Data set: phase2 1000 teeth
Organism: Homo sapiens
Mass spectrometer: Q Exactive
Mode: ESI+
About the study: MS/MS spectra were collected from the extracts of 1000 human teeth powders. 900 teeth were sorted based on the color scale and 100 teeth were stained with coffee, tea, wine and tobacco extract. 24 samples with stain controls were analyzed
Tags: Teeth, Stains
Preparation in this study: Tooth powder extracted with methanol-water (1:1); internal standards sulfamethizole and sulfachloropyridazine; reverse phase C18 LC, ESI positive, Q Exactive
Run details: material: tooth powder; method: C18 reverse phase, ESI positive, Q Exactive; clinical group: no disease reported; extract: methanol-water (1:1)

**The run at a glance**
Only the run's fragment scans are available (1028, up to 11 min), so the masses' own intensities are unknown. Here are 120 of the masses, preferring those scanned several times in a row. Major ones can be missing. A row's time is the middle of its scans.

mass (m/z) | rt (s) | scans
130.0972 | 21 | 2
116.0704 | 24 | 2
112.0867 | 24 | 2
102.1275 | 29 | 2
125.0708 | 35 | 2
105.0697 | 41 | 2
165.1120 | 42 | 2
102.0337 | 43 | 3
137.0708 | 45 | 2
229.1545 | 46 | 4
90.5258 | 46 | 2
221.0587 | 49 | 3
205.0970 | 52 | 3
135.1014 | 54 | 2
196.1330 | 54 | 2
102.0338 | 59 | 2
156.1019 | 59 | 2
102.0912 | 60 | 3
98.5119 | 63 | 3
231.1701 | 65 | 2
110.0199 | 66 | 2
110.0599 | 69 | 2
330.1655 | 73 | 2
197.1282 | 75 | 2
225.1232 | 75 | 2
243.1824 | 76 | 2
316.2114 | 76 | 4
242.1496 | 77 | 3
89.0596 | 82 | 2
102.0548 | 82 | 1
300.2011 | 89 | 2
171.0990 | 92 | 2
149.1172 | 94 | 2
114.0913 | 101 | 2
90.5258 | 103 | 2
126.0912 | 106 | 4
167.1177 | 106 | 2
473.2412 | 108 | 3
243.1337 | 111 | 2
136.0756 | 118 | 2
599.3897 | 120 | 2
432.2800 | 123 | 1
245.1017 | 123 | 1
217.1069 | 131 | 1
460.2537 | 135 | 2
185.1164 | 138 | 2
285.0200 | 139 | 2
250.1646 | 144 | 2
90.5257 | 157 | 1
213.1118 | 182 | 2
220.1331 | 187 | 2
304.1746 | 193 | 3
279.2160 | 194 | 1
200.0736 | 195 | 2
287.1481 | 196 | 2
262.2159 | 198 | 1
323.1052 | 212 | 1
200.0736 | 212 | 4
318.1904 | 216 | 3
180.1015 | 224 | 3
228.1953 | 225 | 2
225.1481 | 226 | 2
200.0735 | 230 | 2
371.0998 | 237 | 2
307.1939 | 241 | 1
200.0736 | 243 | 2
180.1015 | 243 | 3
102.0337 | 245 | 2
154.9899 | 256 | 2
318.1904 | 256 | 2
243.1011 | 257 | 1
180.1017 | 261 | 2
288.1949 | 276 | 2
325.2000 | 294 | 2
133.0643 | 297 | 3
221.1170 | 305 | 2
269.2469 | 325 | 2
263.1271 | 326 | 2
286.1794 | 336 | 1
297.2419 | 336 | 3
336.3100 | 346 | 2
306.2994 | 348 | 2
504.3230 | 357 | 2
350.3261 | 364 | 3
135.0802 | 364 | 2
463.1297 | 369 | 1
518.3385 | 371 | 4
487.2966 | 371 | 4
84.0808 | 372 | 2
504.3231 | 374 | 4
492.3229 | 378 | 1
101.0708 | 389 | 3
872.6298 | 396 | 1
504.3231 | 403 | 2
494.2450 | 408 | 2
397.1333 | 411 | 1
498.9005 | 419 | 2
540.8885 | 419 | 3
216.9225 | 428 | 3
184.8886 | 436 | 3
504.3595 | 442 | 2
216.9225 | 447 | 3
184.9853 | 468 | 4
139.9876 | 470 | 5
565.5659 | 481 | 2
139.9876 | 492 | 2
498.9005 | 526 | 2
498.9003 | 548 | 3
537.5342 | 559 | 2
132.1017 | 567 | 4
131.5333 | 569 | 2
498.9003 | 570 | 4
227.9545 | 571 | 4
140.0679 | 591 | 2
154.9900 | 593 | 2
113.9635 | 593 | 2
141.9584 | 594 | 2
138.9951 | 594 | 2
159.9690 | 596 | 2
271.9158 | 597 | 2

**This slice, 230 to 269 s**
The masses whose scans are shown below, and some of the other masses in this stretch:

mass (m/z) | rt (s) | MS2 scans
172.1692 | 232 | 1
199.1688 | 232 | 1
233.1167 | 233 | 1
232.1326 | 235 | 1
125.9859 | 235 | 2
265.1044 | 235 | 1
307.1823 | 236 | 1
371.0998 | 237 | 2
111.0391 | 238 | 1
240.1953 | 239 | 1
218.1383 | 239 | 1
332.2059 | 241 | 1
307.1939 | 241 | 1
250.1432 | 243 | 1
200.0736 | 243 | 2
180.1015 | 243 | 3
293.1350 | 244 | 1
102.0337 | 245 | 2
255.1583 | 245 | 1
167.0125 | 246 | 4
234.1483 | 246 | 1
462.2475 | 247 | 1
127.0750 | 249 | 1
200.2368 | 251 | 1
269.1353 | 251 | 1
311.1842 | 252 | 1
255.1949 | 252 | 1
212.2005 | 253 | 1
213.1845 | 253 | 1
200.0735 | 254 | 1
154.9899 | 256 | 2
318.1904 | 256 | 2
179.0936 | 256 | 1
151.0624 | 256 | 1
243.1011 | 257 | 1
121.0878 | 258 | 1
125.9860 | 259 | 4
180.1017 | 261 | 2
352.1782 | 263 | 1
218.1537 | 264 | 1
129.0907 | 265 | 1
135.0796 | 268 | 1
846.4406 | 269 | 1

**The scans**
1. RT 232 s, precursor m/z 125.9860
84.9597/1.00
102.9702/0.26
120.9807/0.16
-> Probably not a sample metabolite as such: calcium adduct ion, CaC3H4NO2+. Estimated probability 0.65.

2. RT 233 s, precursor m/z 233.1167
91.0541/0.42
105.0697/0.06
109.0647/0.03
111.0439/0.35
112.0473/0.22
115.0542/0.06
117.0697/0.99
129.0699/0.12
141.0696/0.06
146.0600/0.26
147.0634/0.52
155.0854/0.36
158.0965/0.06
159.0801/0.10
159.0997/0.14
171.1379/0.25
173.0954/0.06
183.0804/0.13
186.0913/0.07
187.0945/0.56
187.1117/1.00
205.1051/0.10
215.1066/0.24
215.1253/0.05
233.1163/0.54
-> [M+H]+ of C14H16O3; best candidate, uncertain: Dihydrokavain, COC1=CC(=O)OC(CCc2ccccc2)C1. Estimated probability 0.61. Class: Kavalactones.
Peak formulas, by exact mass: 91.0541 = C7H7+ | 105.0697 = C8H9+ | 111.0439 = C6H7O2+ | 115.0542 = C9H7+ | 117.0697 = C9H9+ | 129.0699 = C10H9+ | 141.0696 = C11H9+ loss of C3H8O3 | 155.0854 = C12H11+ loss of C2H6O3 | 159.0801 = C11H11O+ loss of C3H6O2 | 173.0954 = C12H13O+ loss of C2H4O2 | 183.0804 = C13H11O+ | 187.1117 = C13H15O+ loss of CH2O2 | 215.1066 = C14H15O2+ loss of H2O | 233.1163 = C14H17O3+ (precursor)
Candidates for C14H16O3 [M+H]+, with the chance of each: Dihydrokavain, COC1=CC(=O)OC(CCc2ccccc2)C1 (0.61) | 3-methoxy-2-(3-phenylpropyl)-2H-furan-5-one, COC1=CC(=O)OC1CCCc1ccccc1 (0.03) | COC1=CC(=O)C(Cc2ccccc2)C(O)C1 (in silico) (0.03) | none of these (0.33)

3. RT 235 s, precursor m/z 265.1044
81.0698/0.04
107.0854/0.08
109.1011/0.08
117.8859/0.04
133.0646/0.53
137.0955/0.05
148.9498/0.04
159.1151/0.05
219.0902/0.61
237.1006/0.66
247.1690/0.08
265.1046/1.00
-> Ion formula C12H18NaO5+; adduct and structure open. This ion alone may not settle the call.

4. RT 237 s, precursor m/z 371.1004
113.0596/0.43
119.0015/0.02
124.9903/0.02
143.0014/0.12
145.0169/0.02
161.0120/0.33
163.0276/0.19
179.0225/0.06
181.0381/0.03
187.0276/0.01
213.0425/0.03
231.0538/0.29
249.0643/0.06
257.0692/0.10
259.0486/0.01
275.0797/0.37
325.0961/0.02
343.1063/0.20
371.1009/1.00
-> Precursor loses CO to 343.1063. Small ions: 113.0596 C6H9O2+.

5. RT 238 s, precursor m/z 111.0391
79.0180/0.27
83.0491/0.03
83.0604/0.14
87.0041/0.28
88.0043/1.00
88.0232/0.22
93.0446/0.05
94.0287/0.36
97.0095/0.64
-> Unknown.

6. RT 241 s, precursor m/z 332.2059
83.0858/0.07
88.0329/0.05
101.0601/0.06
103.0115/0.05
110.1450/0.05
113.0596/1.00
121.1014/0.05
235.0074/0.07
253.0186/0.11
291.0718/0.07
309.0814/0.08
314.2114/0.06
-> Tentative composition C16H30NO6+. A better scan would help confirm this. Estimated probability 0.86.
Peak formulas, by exact mass: 83.0858 = C6H11+ | 101.0601 = C5H9O2+ | 113.0596 = C6H9O2+ | 121.1014 = C9H13+

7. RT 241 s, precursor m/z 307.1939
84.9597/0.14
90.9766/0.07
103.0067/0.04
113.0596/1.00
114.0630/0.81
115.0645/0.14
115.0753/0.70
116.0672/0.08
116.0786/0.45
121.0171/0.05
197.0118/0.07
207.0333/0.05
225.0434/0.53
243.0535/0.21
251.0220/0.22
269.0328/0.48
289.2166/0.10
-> Tentative composition C14H28NO6+. What was isolated is the M+1 isotope of that ion.

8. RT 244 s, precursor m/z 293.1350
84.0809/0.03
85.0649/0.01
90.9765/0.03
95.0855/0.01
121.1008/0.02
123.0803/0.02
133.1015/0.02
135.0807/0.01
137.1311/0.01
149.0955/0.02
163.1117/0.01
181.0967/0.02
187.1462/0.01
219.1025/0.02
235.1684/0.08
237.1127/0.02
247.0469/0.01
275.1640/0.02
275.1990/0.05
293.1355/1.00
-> Small ions: 163.1117 C11H15O+, 135.0807 C9H11O+, 133.1015 C10H13+, 123.0803 C8H11O+, 121.1008 C9H13+, 95.0855 C7H11+, 85.0649 C5H9O+, 84.0809 C5H10N+. Commonly read as 84.0809 (lysine or pipecolate immonium), though other structures fit.

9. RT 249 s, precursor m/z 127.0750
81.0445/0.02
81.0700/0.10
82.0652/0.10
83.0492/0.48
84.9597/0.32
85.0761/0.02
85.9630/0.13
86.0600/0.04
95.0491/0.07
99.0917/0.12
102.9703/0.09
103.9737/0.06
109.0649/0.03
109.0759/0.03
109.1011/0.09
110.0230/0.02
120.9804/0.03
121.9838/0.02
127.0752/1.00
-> Ion formula C7H11O2+; adduct and structure open.

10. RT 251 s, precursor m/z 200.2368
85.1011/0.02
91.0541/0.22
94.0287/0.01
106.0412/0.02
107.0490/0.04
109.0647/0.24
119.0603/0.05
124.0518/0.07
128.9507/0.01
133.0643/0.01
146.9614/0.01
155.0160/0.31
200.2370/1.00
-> Tentative composition C13H30N+.

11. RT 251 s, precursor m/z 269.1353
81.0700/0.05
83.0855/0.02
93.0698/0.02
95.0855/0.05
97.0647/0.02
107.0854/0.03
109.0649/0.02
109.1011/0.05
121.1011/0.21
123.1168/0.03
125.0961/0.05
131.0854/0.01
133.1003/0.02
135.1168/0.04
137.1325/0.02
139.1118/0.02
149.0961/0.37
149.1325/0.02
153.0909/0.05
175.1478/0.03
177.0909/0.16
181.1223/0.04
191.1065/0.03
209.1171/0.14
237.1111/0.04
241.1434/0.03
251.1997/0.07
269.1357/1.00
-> Tentative composition C12H22NaO5+. The call may need more than this one scan. Estimated probability 0.55.
Peak formulas, by exact mass: 81.0700 = C6H9+ | 83.0855 = C6H11+ | 93.0698 = C7H9+ | 95.0855 = C7H11+ | 97.0647 = C6H9O+ | 107.0854 = C8H11+ | 109.0649 = C7H9O+ | 109.1011 = C8H13+ | 121.1011 = C9H13+ | 123.1168 = C9H15+ | 125.0961 = C8H13O+ | 133.1003 = C10H13+ | 135.1168 = C10H15+ | 137.1325 = C10H17+ | 139.1118 = C9H15O+ | 149.0961 = C10H13O+ | 149.1325 = C11H17+ | 153.0909 = C9H13O2+ | 177.0909 = C11H13O2+ | 181.1223 = C11H17O2+ | 191.1065 = C12H15O2+ | 209.1171 = C12H17O3+ | 269.1357 = C12H22NaO5+ (precursor)

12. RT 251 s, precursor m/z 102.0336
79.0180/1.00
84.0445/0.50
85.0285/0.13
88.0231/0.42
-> Not annotated.

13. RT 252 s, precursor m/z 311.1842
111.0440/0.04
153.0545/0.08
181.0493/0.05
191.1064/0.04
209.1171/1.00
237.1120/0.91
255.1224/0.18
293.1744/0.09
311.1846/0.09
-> Ion C17H27O5+, likely [M+H]+ of C17H26O5; structure open. Estimated probability 0.83.
Peak formulas, by exact mass: 153.0545 = C8H9O3+ | 181.0493 = C9H9O4+ | 191.1064 = C12H15O2+ | 209.1171 = C12H17O3+ | 237.1120 = C13H17O4+ loss of C4H10O | 255.1224 = C13H19O5+ loss of C4H8 | 293.1744 = C17H25O4+ loss of H2O | 311.1846 = C17H27O5+ (precursor)

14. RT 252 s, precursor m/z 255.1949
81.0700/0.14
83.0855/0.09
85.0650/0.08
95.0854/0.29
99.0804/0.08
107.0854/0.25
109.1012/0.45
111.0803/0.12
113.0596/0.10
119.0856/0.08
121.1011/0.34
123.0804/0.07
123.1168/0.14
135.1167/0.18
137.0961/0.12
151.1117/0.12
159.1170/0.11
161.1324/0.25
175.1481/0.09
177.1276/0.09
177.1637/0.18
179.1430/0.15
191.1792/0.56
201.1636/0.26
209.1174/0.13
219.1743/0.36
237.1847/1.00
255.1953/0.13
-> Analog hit: FA 18:2;O | [M+H]+ | delta -42.0470 | -C3H6. Formula C15H26O3, [M+H]+. Reads as C3H6 fewer (shorter chain). The scaffold is a hypothesis.
Peak formulas, by exact mass: 81.0700 = C6H9+ | 83.0855 = C6H11+ | 85.0650 = C5H9O+ | 95.0854 = C7H11+ | 99.0804 = C6H11O+ | 107.0854 = C8H11+ | 109.1012 = C8H13+ | 111.0803 = C7H11O+ | 119.0856 = C9H11+ | 121.1011 = C9H13+ | 123.0804 = C8H11O+ | 123.1168 = C9H15+ | 135.1167 = C10H15+ | 137.0961 = C9H13O+ | 151.1117 = C10H15O+ | 159.1170 = C12H15+ | 161.1324 = C12H17+ | 175.1481 = C13H19+ | 177.1637 = C13H21+ loss of C2H6O3 | 179.1430 = C12H19O+ loss of C3H8O2 | 191.1792 = C14H23+ loss of CH2O2 + H2O | 201.1636 = C15H21+ loss of 3 H2O | 219.1743 = C15H23O+ loss of 2 H2O | 237.1847 = C15H25O2+ loss of H2O | 255.1953 = C15H27O3+ (precursor)

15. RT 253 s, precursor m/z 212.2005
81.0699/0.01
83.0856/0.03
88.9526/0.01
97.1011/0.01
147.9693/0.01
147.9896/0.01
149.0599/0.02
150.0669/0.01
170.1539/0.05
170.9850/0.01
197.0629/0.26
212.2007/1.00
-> Tentative composition C13H26NO+.

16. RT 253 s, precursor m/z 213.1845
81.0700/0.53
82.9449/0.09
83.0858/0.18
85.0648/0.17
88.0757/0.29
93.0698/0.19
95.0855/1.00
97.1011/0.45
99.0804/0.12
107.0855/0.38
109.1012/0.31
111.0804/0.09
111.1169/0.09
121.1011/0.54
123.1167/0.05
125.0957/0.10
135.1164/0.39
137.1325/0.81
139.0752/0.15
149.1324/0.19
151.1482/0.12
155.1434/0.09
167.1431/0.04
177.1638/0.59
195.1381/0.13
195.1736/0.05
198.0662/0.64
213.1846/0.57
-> Ion C13H25O2+, likely [M+H]+ of C13H24O2; structure open. Estimated probability 0.88.
Peak formulas, by exact mass: 81.0700 = C6H9+ | 83.0858 = C6H11+ | 85.0648 = C5H9O+ | 93.0698 = C7H9+ | 95.0855 = C7H11+ | 97.1011 = C7H13+ | 99.0804 = C6H11O+ | 107.0855 = C8H11+ | 109.1012 = C8H13+ | 111.0804 = C7H11O+ | 111.1169 = C8H15+ | 123.1167 = C9H15+ loss of C4H10O2 | 125.0957 = C8H13O+ loss of C5H12O | 135.1164 = C10H15+ | 137.1325 = C10H17+ loss of C3H8O2 | 149.1324 = C11H17+ | 151.1482 = C11H19+ loss of C2H6O2 | 155.1434 = C10H19O+ loss of C3H6O | 177.1638 = C13H21+ loss of 2 H2O | 195.1736 = C13H23O+ loss of H2O | 213.1846 = C13H25O2+ (precursor)

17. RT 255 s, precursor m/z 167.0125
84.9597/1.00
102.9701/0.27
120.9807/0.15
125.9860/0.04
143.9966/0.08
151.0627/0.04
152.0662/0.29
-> Reads as inorganic or metal-containing ion. Estimated probability 0.80.

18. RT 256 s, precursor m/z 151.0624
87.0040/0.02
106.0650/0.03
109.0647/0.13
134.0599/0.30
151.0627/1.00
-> Small ions: 109.0647 C7H9O+, 106.0650 C7H8N+.

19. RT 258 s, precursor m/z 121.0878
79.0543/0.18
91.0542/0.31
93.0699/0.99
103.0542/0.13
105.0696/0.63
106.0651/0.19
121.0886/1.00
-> Small ions: 106.0651 C7H8N+, 105.0696 C8H9+, 93.0699 C7H9+, 91.0542 C7H7+, 79.0543 C6H7+. Commonly read as 91.0542 (benzyl or tropylium), though other structures fit.

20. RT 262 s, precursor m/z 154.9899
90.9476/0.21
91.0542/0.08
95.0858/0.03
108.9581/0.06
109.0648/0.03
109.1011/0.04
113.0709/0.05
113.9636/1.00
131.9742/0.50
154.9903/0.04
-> Reads as inorganic or metal-containing ion. Estimated probability 0.80.

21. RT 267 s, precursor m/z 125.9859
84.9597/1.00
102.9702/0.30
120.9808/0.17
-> Probably not a sample metabolite as such: calcium adduct ion, CaC3H4NO2+. Estimated probability 0.65.

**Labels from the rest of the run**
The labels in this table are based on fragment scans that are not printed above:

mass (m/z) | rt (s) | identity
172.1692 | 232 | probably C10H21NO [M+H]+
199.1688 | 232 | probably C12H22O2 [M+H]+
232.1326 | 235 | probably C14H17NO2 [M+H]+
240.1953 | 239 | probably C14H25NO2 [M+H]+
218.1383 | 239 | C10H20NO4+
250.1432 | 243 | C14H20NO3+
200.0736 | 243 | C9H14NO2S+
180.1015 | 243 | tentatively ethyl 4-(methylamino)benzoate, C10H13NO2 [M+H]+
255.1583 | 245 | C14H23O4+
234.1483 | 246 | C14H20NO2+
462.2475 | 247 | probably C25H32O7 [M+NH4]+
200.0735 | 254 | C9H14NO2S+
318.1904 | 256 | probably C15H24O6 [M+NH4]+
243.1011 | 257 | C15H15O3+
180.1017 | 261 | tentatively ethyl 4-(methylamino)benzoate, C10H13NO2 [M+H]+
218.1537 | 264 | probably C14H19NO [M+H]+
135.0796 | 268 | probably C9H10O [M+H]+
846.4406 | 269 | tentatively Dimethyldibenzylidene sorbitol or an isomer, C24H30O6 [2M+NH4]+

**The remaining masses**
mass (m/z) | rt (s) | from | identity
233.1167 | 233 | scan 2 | tentatively Dihydrokavain, C14H16O3 [M+H]+
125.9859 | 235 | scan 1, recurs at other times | probably a calcium adduct ion (perhaps background, or a peak's tail)
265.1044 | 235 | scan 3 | probably C12H18NaO5+
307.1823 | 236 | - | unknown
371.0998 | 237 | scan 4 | unknown
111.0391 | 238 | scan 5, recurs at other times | unknown (perhaps background, or a peak's tail)
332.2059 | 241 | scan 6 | tentatively C16H30NO6+
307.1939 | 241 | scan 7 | perhaps an isotope peak of C14H28NO6+
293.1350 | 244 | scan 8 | unknown
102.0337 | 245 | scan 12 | unknown
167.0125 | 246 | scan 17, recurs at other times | probably an inorganic or metal-containing ion (perhaps background, or a peak's tail)
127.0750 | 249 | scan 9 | probably C7H11O2+
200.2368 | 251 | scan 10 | tentatively C13H30N+
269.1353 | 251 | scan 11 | tentatively C12H22NaO5+
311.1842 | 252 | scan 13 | probably C17H26O5 [M+H]+
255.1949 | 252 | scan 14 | probably C15H26O3 [M+H]+
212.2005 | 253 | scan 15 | tentatively C13H26NO+
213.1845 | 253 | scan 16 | probably C13H24O2 [M+H]+
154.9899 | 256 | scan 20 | probably an inorganic or metal-containing ion
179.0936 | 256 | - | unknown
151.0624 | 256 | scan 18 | unknown
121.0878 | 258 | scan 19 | unknown
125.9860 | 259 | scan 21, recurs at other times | probably a calcium adduct ion (perhaps background, or a peak's tail)
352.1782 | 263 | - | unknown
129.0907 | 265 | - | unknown